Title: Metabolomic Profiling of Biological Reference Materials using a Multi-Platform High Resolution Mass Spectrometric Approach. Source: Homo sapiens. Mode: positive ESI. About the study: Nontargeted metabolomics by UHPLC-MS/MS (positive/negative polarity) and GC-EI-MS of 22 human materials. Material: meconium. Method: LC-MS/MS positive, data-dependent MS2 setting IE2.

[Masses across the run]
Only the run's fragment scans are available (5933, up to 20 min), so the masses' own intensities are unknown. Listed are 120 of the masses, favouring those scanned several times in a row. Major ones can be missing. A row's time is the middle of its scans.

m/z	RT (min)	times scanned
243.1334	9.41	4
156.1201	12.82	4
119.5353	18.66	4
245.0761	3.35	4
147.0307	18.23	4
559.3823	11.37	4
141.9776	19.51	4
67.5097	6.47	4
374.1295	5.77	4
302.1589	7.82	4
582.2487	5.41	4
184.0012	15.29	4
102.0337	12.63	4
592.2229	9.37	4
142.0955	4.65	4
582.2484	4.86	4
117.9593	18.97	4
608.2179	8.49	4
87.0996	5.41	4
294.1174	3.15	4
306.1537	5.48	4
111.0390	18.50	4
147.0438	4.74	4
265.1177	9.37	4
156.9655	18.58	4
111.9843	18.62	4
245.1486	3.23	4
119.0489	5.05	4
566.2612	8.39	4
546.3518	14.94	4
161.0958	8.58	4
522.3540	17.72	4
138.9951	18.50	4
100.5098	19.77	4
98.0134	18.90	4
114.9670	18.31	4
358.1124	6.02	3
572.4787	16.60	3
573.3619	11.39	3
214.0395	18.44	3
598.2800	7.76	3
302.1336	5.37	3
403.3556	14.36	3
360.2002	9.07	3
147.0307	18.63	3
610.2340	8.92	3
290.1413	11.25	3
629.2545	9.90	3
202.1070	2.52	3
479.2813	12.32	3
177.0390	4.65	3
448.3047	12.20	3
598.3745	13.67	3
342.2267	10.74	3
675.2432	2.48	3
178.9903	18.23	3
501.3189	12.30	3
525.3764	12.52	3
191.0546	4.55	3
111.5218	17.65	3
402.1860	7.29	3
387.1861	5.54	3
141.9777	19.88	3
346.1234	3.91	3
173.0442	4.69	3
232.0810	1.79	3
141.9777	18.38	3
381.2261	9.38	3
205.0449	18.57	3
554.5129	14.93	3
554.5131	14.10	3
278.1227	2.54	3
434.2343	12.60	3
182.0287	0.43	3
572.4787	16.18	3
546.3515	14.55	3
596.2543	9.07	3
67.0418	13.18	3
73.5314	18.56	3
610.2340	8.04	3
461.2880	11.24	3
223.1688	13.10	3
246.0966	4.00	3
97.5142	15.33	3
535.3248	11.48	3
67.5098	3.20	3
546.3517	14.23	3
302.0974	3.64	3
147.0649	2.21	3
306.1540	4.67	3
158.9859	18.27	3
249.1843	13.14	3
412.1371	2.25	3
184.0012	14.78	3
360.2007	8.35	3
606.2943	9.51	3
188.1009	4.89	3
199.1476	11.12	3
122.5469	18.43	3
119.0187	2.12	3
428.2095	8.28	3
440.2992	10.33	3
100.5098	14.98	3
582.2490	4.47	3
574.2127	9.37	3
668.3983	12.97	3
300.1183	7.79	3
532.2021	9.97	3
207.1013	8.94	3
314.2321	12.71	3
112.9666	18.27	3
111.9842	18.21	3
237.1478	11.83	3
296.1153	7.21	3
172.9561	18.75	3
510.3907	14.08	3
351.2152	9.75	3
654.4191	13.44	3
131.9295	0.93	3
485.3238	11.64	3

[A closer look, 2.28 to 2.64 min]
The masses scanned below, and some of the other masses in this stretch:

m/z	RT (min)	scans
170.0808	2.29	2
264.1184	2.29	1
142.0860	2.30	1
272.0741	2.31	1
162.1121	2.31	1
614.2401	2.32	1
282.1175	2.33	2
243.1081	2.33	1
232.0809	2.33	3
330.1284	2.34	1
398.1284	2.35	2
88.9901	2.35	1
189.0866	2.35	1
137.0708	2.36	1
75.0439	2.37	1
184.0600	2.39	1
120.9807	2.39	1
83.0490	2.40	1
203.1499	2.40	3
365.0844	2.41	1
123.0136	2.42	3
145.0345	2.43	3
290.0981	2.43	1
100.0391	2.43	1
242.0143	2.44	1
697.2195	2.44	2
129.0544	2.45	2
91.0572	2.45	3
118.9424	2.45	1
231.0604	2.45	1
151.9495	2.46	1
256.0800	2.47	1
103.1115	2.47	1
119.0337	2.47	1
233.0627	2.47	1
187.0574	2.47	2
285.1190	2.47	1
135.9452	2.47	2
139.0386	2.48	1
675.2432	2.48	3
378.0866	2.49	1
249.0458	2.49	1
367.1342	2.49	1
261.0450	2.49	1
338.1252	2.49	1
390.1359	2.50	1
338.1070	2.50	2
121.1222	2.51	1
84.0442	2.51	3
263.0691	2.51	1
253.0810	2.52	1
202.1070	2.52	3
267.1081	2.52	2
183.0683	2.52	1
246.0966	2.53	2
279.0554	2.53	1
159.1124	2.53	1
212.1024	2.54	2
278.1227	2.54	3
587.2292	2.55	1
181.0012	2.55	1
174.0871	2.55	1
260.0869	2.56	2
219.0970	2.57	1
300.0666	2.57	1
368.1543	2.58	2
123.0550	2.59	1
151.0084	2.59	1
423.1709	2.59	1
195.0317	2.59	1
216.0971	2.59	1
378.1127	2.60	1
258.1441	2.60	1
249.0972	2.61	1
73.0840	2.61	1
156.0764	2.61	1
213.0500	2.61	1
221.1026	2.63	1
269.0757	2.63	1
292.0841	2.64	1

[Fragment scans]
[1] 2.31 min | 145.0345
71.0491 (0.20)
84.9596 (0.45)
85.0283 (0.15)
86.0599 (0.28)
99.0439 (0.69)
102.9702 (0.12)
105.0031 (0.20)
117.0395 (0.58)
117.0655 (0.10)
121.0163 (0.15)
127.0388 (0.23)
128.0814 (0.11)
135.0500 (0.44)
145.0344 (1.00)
Precursor loses CO to 117.0395. No formula scored well. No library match.

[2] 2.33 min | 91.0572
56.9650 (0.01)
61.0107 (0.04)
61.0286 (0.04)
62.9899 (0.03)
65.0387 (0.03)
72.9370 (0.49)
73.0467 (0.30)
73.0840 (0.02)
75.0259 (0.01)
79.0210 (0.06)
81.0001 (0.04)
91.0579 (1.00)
Precursor loses H2O to 73.0467. No formula scored well. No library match.

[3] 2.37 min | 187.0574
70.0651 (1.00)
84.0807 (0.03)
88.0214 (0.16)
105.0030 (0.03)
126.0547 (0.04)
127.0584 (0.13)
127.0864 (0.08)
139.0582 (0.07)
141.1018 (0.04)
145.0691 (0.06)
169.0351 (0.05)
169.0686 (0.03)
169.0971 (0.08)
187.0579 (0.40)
No formula scored well. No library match.

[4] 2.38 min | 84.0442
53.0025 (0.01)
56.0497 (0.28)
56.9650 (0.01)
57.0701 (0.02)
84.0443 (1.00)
C4H6NO+; most likely C4H5NO as [M+H]+. No structure assigned. Estimated probability 0.79.
Annotated peaks: 84.0443 C4H6NO+ (precursor); 56.0497 C3H6N+ loss of CO

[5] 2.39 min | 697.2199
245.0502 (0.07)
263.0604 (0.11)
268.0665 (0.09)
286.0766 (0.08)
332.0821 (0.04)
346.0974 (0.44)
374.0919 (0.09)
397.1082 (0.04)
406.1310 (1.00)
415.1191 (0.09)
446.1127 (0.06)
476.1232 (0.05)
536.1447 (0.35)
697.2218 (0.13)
Ranked ion formulas (unconfirmed): C32H38N2NaO14+, score 0.18. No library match.

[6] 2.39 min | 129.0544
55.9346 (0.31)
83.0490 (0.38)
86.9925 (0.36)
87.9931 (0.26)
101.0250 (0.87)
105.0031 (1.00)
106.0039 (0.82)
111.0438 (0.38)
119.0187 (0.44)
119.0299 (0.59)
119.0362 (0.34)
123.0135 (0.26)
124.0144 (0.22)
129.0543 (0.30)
Best ion formula, uncertain: C6H9O3+. Much of the strong signal is not assigned to this ion.

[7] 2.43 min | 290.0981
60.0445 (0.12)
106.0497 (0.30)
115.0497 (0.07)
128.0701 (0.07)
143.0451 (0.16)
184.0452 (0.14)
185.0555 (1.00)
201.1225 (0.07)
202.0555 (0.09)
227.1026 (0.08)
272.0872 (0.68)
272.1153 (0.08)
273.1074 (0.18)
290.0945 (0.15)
C10H16N3O7+; most likely C10H15N3O7 as [M+H]+. No structure assigned. Estimated probability 0.73.
Annotated peaks: 290.0945 C10H16N3O7+ (precursor); 272.0872 C10H14N3O6+ loss of H2O; 185.0555 C7H9N2O4+ loss of C3H7NO3; 184.0452 C4H10NO7+ loss of C6H6N2; 143.0451 C5H7N2O3+ loss of C5H9NO4; 128.0701 C6H10NO2+ loss of C4H6N2O5; 115.0497 C4H7N2O2+ loss of C6H9NO5; 106.0497 C3H8NO3+ loss of C7H8N2O4; 60.0445 C2H6NO+

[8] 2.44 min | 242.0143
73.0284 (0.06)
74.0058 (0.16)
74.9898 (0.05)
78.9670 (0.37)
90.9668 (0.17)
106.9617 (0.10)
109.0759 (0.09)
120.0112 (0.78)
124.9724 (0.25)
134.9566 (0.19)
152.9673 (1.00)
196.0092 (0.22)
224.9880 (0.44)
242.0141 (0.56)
Likely 3-Mercaptolactate-cysteine disulfide, NC(CSSCC(O)C(=O)O)C(=O)O (C6H11NO5S2, [M+H]+). Estimated probability 0.74.
Candidates for C6H11NO5S2 [M+H]+, with the chance of each: 3-Mercaptolactate-cysteine disulfide, NC(CSSCC(O)C(=O)O)C(=O)O (0.74); not listed (0.26)
Annotated peaks: 242.0141 C6H12NO5S2+ (precursor); 224.9880 C6H9O5S2+ loss of NH3; 196.0092 C5H10NO3S2+ loss of CH2O2; 152.9673 C3H5O3S2+ loss of C3H7NO2; 134.9566 C3H3O2S2+ loss of C3H9NO3; 124.9724 C2H5O2S2+ loss of C4H7NO3; 120.0112 C3H6NO2S+ loss of C3H6O3S; 106.9617 C2H3OS2+ loss of C4H9NO4; 90.9668 C2H3S2+ loss of C4H9NO5; 78.9670 CH3S2+ loss of C5H9NO5; 74.9898 C2H3OS+ loss of C4H9NO4S; 74.0058 C2H4NS+ loss of C4H8O5S; 73.0284 C3H5O2+ loss of C3H7NO3S2

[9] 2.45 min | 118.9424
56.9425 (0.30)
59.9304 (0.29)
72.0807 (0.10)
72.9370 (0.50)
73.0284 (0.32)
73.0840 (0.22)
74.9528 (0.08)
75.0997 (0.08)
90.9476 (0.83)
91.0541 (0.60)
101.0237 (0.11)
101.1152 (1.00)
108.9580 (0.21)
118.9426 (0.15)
Likely inorganic or metal-containing ion. Estimated probability 0.80.

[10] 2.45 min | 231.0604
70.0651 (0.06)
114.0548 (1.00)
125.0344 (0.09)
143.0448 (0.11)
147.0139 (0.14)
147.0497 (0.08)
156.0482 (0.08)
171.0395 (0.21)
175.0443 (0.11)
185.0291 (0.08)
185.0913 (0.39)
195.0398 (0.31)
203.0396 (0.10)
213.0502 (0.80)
C8H11N2O6+; most likely C8H10N2O6 as [M+H]+. No structure assigned. Estimated probability 0.80.
Annotated peaks: 213.0502 C8H9N2O5+ loss of H2O; 195.0398 C8H7N2O4+ loss of 2 H2O; 171.0395 C6H7N2O4+ loss of C2H4O2; 143.0448 C5H7N2O3+ loss of C3H4O3; 125.0344 C5H5N2O2+ loss of C3H6O4; 114.0548 C5H8NO2+ loss of C3H3NO4; 70.0651 C4H8N+ loss of C4H3NO6

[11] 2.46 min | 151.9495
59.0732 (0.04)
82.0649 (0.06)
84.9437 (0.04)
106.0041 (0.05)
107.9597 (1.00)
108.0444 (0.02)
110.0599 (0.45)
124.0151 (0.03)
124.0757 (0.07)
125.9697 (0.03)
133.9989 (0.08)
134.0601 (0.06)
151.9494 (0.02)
Precursor loses CO2 to 107.9597. No formula scored well. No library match.

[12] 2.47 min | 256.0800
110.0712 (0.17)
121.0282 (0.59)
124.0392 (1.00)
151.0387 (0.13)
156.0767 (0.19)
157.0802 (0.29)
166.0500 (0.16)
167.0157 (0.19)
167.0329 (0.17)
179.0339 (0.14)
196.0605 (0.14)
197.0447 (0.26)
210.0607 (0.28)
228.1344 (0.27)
Tentatively ribosylnicotinic acid, O=C([O-])c1ccc[n+](C2OC(CO)C(O)C2O)c1 (C11H13NO6, [M+H]+). A better scan would help confirm this. Estimated probability 0.57.
Candidates for C11H13NO6 [M+H]+, with the chance of each: ribosylnicotinic acid, O=C([O-])c1ccc[n+](C2OC(CO)C(O)C2O)c1 (0.57); O=C([O-])c1ccc[n+](C2OCC(O)C(O)C2O)c1 (0.03); not listed (0.40)
Annotated peaks: 197.0447 C9H9O5+ loss of C2H5NO; 196.0605 C9H10NO4+ loss of C2H4O2; 179.0339 C9H7O4+ loss of C2H7NO2; 167.0329 C8H7O4+ loss of C3H7NO2; 166.0500 C8H8NO3+ loss of C3H6O3; 151.0387 C8H7O3+ loss of C3H7NO3; 124.0392 C6H6NO2+ loss of C5H8O4; 121.0282 C7H5O2+ loss of C4H9NO4

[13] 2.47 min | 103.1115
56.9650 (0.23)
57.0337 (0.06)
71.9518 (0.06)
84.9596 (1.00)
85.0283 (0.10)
C6H15O+; most likely C6H14O as [M+H]+. No structure assigned. Much of the strong signal is not assigned to this ion.

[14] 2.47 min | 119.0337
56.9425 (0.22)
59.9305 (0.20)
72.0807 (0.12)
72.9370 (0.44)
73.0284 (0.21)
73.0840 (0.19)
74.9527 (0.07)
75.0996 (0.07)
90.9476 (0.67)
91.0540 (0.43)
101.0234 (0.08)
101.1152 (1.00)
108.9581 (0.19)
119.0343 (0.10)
C4H7O4+; most likely C4H6O4 as [M+H]+. No structure assigned.

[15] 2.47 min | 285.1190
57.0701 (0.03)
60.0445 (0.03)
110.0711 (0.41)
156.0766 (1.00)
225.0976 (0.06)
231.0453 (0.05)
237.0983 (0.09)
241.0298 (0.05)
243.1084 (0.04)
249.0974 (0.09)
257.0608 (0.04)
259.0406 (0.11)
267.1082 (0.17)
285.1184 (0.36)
C11H17N4O5+; most likely C11H16N4O5 as [M+H]+. No structure assigned. Estimated probability 0.95. Likely class: Carboxylic acids and derivatives.
Candidates for C11H16N4O5 [M+H]+, with the chance of each: gamma-Glu-His, NC(CCC(=O)NC(Cc1cnc[nH]1)C(=O)O)C(=O)O (0.50); not listed (0.50)
Annotated peaks: 285.1184 C11H17N4O5+ (precursor); 267.1082 C11H15N4O4+ loss of H2O; 249.0974 C11H13N4O3+ loss of 2 H2O; 243.1084 C9H15N4O4+ loss of C2H2O; 237.0983 C10H13N4O3+ loss of CH4O2; 225.0976 C9H13N4O3+ loss of C2H4O2; 156.0766 C6H10N3O2+ loss of C5H7NO3; 110.0711 C5H8N3+ loss of C6H9NO5

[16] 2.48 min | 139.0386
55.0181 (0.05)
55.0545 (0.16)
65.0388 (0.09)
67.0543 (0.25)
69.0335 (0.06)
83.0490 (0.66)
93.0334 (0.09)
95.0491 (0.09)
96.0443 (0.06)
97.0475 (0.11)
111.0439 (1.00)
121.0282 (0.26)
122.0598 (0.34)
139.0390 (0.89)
Composition C7H7O3+; not identified further. Estimated probability 0.99.
Annotated peaks: 139.0390 C7H7O3+ (precursor); 121.0282 C7H5O2+ loss of H2O; 111.0439 C6H7O2+ loss of CO; 95.0491 C6H7O+ loss of CO2; 93.0334 C6H5O+ loss of CH2O2; 83.0490 C5H7O+ loss of C2O2; 69.0335 C4H5O+ loss of C3H2O2; 67.0543 C5H7+ loss of C2O3; 65.0388 C5H5+ loss of C2H2O3; 55.0545 C4H7+ loss of C3O3; 55.0181 C3H3O+ loss of C4H4O2

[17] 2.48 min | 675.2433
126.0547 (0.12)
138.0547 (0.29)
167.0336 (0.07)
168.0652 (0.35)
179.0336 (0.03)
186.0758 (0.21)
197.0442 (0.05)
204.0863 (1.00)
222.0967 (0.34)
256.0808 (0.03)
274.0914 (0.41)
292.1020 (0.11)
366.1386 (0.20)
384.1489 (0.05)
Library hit: 3'-SLN; C25H42N2O19; [M+H]+; CC(=O)NC1C(O)OC(CO)C(OC2OC(CO)C(O)C(OC3(C(=O)O)CC(O)C(NC(C)=O)C(C(O)C(O)CO)O3)C2O)C1O. The spectrum does not separate it from 6'-SLN (CC(=O)NC1C(O)OC(CO)C(OC2OC(COC3(C(=O)O)CC(O)C(NC(C)=O)C(C(O)C(O)CO)O3)C(O)C(O)C2O)C1O). (Organooxygen compounds).
Annotated peaks: 384.1489 C14H26NO11+; 366.1386 C14H24NO10+; 292.1020 C11H18NO8+; 274.0914 C11H16NO7+; 256.0808 C11H14NO6+; 222.0967 C8H16NO6+; 204.0863 C8H14NO5+; 197.0442 C9H9O5+; 186.0758 C8H12NO4+; 179.0336 C9H7O4+; 168.0652 C8H10NO3+; 167.0336 C8H7O4+; 138.0547 C7H8NO2+; 126.0547 C6H8NO2+

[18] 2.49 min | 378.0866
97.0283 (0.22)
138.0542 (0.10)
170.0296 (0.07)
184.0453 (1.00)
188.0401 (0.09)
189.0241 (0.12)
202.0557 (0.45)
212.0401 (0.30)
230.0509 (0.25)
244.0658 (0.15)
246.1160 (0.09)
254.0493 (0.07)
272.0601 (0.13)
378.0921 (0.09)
Precursor loses C6H8O6 to 202.0557. Low-mass fragments fit 97.0283 C5H5O2+. No formula scored well. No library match.

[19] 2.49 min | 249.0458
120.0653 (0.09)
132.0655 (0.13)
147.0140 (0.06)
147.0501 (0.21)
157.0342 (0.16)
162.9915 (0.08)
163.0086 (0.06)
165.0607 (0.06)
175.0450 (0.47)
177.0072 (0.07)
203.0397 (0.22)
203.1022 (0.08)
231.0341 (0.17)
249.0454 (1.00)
Precursor loses CH2O2 to 203.0397, C2H2O3 to 175.0450. No formula scored well. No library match.

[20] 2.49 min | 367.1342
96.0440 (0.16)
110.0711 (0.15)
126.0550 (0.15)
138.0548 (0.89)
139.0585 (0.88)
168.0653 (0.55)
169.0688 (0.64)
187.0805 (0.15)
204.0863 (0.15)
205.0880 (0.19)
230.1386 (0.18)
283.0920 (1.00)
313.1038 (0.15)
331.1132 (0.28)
Best ion formula, uncertain: C13H23N2O10+. Estimated probability 0.83.
Annotated peaks: 331.1132 C13H19N2O8+ loss of 2 H2O; 313.1038 C13H17N2O7+ loss of 3 H2O; 283.0920 C12H15N2O6+; 230.1386 C11H20NO4+ loss of C2H3NO6; 204.0863 C8H14NO5+ loss of C5H9NO5; 168.0653 C8H10NO3+ loss of C5H13NO7; 138.0548 C7H8NO2+; 126.0550 C6H8NO2+; 96.0440 C5H6NO+

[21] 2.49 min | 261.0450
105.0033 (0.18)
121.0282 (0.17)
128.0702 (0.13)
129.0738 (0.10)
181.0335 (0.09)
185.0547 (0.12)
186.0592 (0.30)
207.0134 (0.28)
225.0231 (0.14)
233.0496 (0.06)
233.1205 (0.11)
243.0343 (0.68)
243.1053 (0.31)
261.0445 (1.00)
Precursor loses H2O to 243.0343, 2 H2O to 225.0231, 3 H2O to 207.0134. No formula scored well. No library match.

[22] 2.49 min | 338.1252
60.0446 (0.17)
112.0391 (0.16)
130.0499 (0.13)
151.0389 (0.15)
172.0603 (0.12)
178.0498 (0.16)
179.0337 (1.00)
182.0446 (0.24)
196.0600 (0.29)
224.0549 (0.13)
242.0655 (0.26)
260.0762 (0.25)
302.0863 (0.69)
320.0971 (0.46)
Low-mass fragments fit 172.0603 C7H10NO4+, 130.0499 C5H8NO3+, 112.0391 C5H6NO2+, 60.0446 C2H6NO+. No formula scored well. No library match.

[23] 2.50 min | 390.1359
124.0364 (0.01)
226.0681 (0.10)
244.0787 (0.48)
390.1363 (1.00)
C14H25NNaO10+; most likely C14H25NO10 as [M+Na]+. No structure assigned. Estimated probability 0.97. Likely class: Organooxygen compounds.
Candidates for C14H25NO10 [M+Na]+, with the chance of each: CC(=O)NC1C(O)OC(CO)C(O)C1OC1OC(C)C(O)C(O)C1O (0.24); CC(=O)NC1C(OC2OC(C)C(O)C(O)C2O)OC(CO)C(O)C1O (0.11); alpha-Fucp-(1->4)-GlcpNAc, CC(=O)NC1C(O)OC(CO)C(OC2OC(C)C(O)C(O)C2O)C1O (0.03); not listed (0.62)
Annotated peaks: 390.1363 C14H25NNaO10+ (precursor); 244.0787 C8H15NNaO6+ loss of C6H10O4; 226.0681 C8H13NNaO5+ loss of C6H12O5

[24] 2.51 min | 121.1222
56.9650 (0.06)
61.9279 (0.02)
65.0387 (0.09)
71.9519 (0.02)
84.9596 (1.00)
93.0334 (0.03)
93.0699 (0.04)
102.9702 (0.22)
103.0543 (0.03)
Composition C6H17O2+; not identified further. Another ion of the same compound would help confirm this. Much of the strong signal is not assigned to this ion.

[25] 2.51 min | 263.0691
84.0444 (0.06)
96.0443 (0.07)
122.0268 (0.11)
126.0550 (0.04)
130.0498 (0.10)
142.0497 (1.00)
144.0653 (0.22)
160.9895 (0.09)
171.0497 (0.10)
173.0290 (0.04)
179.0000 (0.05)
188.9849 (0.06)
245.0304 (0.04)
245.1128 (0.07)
C9H15N2O5S+; most likely C9H14N2O5S as [M+H]+. No structure assigned. Estimated probability 0.79. Likely class: Carboxylic acids and derivatives.
Candidates for C9H14N2O5S [M+H]+, with the chance of each: C=NC(CCC(=O)NC(CS)C(=O)O)C(=O)O (in silico) (0.18); not listed (0.82)
Annotated peaks: 188.9849 C6H5O5S+ loss of C3H10N2; 179.0000 C5H7O5S+ loss of C4H8N2; 160.9895 C5H5O4S+ loss of C4H10N2O; 144.0653 C6H10NO3+ loss of C3H5NO2S; 142.0497 C6H8NO3+ loss of C3H7NO2S; 130.0498 C5H8NO3+ loss of C4H7NO2S; 126.0550 C6H8NO2+ loss of C3H7NO3S; 122.0268 C3H8NO2S+ loss of C6H7NO3; 96.0443 C5H6NO+ loss of C4H9NO4S; 84.0444 C4H6NO+ loss of C5H9NO4S

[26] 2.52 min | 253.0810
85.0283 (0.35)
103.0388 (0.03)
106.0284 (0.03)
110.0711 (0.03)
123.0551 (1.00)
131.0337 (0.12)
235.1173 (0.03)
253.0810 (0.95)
C11H13N2O5+; most likely C11H13N2O5 as [M]+. No structure assigned. Estimated probability 0.89.
Candidates for C11H13N2O5 [M]+, with the chance of each: NC(=O)c1ccc[n+](C(CCC(=O)O)C(=O)O)c1 (in silico) (0.17); not listed (0.83)
Annotated peaks: 253.0810 C11H13N2O5+ (precursor); 131.0337 C5H7O4+ loss of C6H6N2O; 123.0551 C6H7N2O+ loss of C5H6O4; 85.0283 C4H5O2+ loss of C7H8N2O3

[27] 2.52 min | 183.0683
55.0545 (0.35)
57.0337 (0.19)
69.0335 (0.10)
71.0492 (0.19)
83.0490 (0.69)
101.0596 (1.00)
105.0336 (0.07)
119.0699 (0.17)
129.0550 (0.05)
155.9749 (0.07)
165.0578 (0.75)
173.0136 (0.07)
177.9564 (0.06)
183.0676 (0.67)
C6H15O4S+; most likely C6H14O4S as [M+H]+. No structure assigned. Estimated probability 0.89.
Annotated peaks: 183.0676 C6H15O4S+ (precursor); 165.0578 C6H13O3S+ loss of H2O; 129.0550 C6H9O3+; 119.0699 C5H11O3+ loss of CH4OS; 101.0596 C5H9O2+; 83.0490 C5H7O+; 71.0492 C4H7O+; 69.0335 C4H5O+; 57.0337 C3H5O+; 55.0545 C4H7+

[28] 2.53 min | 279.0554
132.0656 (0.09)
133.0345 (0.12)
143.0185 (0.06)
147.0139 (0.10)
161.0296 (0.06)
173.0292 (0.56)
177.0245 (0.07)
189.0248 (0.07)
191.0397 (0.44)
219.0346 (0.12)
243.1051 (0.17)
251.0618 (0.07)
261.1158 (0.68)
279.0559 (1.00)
Precursor loses CO to 251.0618, C2H4O2 to 219.0346, C5H8O4 to 147.0139. No formula scored well. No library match.

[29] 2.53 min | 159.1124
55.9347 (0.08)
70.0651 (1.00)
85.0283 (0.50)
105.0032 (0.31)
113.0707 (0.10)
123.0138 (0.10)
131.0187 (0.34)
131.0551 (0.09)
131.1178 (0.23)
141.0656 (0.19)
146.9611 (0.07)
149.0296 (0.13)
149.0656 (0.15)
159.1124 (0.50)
Composition C7H15N2O2+; not identified further. Estimated probability 0.95.
Annotated peaks: 159.1124 C7H15N2O2+ (precursor); 131.1178 C6H15N2O+ loss of CO; 113.0707 C5H9N2O+ loss of C2H6O; 85.0283 C4H5O2+ loss of C3H10N2; 70.0651 C4H8N+ loss of C3H7NO2

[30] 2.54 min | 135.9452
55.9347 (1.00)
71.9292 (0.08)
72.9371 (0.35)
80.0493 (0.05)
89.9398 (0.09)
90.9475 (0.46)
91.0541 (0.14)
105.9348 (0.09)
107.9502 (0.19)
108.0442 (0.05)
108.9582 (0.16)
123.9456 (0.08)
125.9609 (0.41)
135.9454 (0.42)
Likely inorganic or metal-containing ion. Estimated probability 0.80.

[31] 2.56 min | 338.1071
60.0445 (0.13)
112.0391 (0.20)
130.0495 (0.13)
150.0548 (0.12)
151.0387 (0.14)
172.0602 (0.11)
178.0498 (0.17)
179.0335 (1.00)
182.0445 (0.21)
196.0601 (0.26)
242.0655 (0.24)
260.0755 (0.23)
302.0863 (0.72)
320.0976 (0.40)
C12H20NO10+; most likely C12H19NO10 as [M+H]+. No structure assigned. Estimated probability 1.00. Likely class: Organooxygen compounds.
Annotated peaks: 320.0976 C12H18NO9+ loss of H2O; 302.0863 C12H16NO8+ loss of 2 H2O; 260.0755 C10H14NO7+ loss of C2H6O3; 242.0655 C10H12NO6+; 196.0601 C9H10NO4+; 182.0445 C8H8NO4+; 179.0335 C9H7O4+; 178.0498 C9H8NO3+; 172.0602 C7H10NO4+ loss of C5H10O6; 151.0387 C8H7O3+; 150.0548 C8H8NO2+; 130.0495 C5H8NO3+; 112.0391 C5H6NO2+; 60.0445 C2H6NO+

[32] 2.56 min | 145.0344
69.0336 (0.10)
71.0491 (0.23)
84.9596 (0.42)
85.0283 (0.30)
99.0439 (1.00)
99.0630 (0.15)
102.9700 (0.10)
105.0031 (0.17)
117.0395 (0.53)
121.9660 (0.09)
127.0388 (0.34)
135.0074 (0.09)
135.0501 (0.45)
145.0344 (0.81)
Precursor loses CO to 117.0395. No formula scored well. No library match.

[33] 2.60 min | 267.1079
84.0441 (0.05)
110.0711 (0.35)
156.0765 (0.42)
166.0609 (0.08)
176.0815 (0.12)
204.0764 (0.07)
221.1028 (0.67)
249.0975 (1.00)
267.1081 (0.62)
Comes out with scan 15, and the two masses fit one molecule, C11H16N4O5, as [M+H]+ there and [M+H-H2O]+ here. So this ion is probably C11H15N4O4+.
Candidates, with the chance of each: O=C1CCC(C(=O)NC(Cc2cnc[nH]2)C(=O)O)N1 as [M+H]+ (0.06); Glutamylhistidine, NC(CCC(=O)O)C(=O)NC(Cc1c[nH]cn1)C(=O)O as [M+H-H2O]+ (0.06); not listed (0.88)
Annotated peaks: 267.1081 C11H15N4O4+ (precursor); 249.0975 C11H13N4O3+ loss of H2O; 221.1028 C10H13N4O2+ loss of CH2O2; 204.0764 C10H10N3O2+ loss of CH5NO2; 176.0815 C9H10N3O+ loss of C2H5NO3; 166.0609 C7H8N3O2+ loss of C4H7NO2; 156.0765 C6H10N3O2+ loss of C5H5NO2; 110.0711 C5H8N3+ loss of C6H7NO4; 84.0441 C4H6NO+ loss of C7H9N3O3

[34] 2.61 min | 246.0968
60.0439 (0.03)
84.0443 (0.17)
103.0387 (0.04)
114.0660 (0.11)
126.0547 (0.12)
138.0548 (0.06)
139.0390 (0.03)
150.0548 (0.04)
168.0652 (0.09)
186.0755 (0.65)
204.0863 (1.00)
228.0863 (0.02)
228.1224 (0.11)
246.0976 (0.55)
Composition C10H16NO6+; not identified further. Estimated probability 0.99.
Candidates for C10H15NO6 [M+H]+, with the chance of each: CC(=O)OCC1OC2OC(C)=NC2C(O)C1O (0.07); CC(=O)OC1C(O)C(CO)OC2OC(C)=NC21 (0.04); not listed (0.89)
Annotated peaks: 246.0976 C10H16NO6+ (precursor); 204.0863 C8H14NO5+ loss of C2H2O; 186.0755 C8H12NO4+ loss of C2H4O2; 168.0652 C8H10NO3+ loss of C2H6O3; 150.0548 C8H8NO2+; 138.0548 C7H8NO2+ loss of C3H8O4; 126.0547 C6H8NO2+ loss of C4H8O4; 84.0443 C4H6NO+ loss of C6H10O5

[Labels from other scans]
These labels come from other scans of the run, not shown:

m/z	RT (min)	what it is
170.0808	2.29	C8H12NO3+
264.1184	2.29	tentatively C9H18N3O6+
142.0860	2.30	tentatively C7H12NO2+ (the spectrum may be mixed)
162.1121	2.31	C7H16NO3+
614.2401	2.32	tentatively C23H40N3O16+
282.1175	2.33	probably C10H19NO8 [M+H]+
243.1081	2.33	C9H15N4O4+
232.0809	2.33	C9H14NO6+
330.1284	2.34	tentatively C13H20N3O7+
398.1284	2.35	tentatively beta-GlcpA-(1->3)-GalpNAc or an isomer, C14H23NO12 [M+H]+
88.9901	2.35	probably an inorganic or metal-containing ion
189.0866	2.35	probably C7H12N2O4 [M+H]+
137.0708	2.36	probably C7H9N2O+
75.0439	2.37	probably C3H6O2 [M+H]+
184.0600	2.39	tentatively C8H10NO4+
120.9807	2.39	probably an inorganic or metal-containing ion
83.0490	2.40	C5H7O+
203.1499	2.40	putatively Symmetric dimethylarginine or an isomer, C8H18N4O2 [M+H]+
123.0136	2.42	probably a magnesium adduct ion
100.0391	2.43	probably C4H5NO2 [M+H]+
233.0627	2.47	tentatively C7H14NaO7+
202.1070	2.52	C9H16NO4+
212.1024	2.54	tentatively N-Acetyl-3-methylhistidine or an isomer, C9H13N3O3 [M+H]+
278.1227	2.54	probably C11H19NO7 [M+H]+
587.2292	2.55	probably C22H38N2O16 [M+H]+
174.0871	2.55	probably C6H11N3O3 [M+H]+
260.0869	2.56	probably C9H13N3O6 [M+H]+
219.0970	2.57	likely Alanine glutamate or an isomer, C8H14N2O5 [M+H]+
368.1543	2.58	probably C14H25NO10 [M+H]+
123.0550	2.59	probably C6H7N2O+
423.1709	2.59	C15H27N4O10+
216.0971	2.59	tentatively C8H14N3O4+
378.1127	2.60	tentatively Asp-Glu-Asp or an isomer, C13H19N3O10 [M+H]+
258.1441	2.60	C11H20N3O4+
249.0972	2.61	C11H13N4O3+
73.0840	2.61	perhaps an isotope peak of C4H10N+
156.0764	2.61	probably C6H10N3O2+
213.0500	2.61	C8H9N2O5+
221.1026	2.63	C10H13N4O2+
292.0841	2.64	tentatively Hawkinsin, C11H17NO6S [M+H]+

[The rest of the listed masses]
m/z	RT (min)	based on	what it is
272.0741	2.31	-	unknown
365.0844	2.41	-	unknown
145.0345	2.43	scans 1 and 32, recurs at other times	unknown (perhaps background, or a peak's tail)
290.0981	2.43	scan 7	probably C10H15N3O7 [M+H]+
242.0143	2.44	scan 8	likely 3-Mercaptolactate-cysteine disulfide, C6H11NO5S2 [M+H]+
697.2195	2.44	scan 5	unknown
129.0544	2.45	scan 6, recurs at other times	tentatively C6H9O3+ (the spectrum may be mixed) (perhaps background, or a peak's tail)
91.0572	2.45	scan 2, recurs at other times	unknown (perhaps background, or a peak's tail)
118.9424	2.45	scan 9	probably an inorganic or metal-containing ion
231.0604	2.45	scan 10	probably C8H10N2O6 [M+H]+
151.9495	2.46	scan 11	unknown
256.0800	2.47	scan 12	tentatively ribosylnicotinic acid, C11H13NO6 [M+H]+
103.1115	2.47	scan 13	probably C6H14O [M+H]+ (the spectrum may be mixed)
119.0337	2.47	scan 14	probably C4H6O4 [M+H]+
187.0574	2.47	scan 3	unknown
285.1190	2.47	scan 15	probably C11H16N4O5 [M+H]+
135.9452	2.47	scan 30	probably an inorganic or metal-containing ion
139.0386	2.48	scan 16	C7H7O3+
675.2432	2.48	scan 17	putatively 3'-SLN or an isomer, C25H42N2O19 [M+H]+
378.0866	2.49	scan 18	unknown
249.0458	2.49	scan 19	unknown
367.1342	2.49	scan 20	tentatively C13H23N2O10+
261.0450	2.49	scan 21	unknown
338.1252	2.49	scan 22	unknown
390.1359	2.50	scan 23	probably C14H25NO10 [M+Na]+
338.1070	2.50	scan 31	probably C12H19NO10 [M+H]+
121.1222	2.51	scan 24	probably C6H17O2+ (the spectrum may be mixed)
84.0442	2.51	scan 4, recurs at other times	probably C4H5NO [M+H]+ (perhaps background, or a peak's tail)
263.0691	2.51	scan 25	probably C9H14N2O5S [M+H]+
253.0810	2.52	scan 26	probably C11H13N2O5 [M]+
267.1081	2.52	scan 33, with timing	probably [M+H-H2O]+ of the molecule that gives 285.1190 (C11H16N4O5)
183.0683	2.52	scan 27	probably C6H14O4S [M+H]+
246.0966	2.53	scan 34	C10H16NO6+
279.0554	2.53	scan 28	unknown
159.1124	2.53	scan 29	C7H15N2O2+
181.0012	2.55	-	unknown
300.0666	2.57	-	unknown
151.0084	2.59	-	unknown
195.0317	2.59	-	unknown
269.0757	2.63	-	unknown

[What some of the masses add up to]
- At 2.47 min, 2 masses probably come from one molecule, C11H16N4O5: 285.1190 [M+H]+ and 267.1081 [M+H-H2O]+.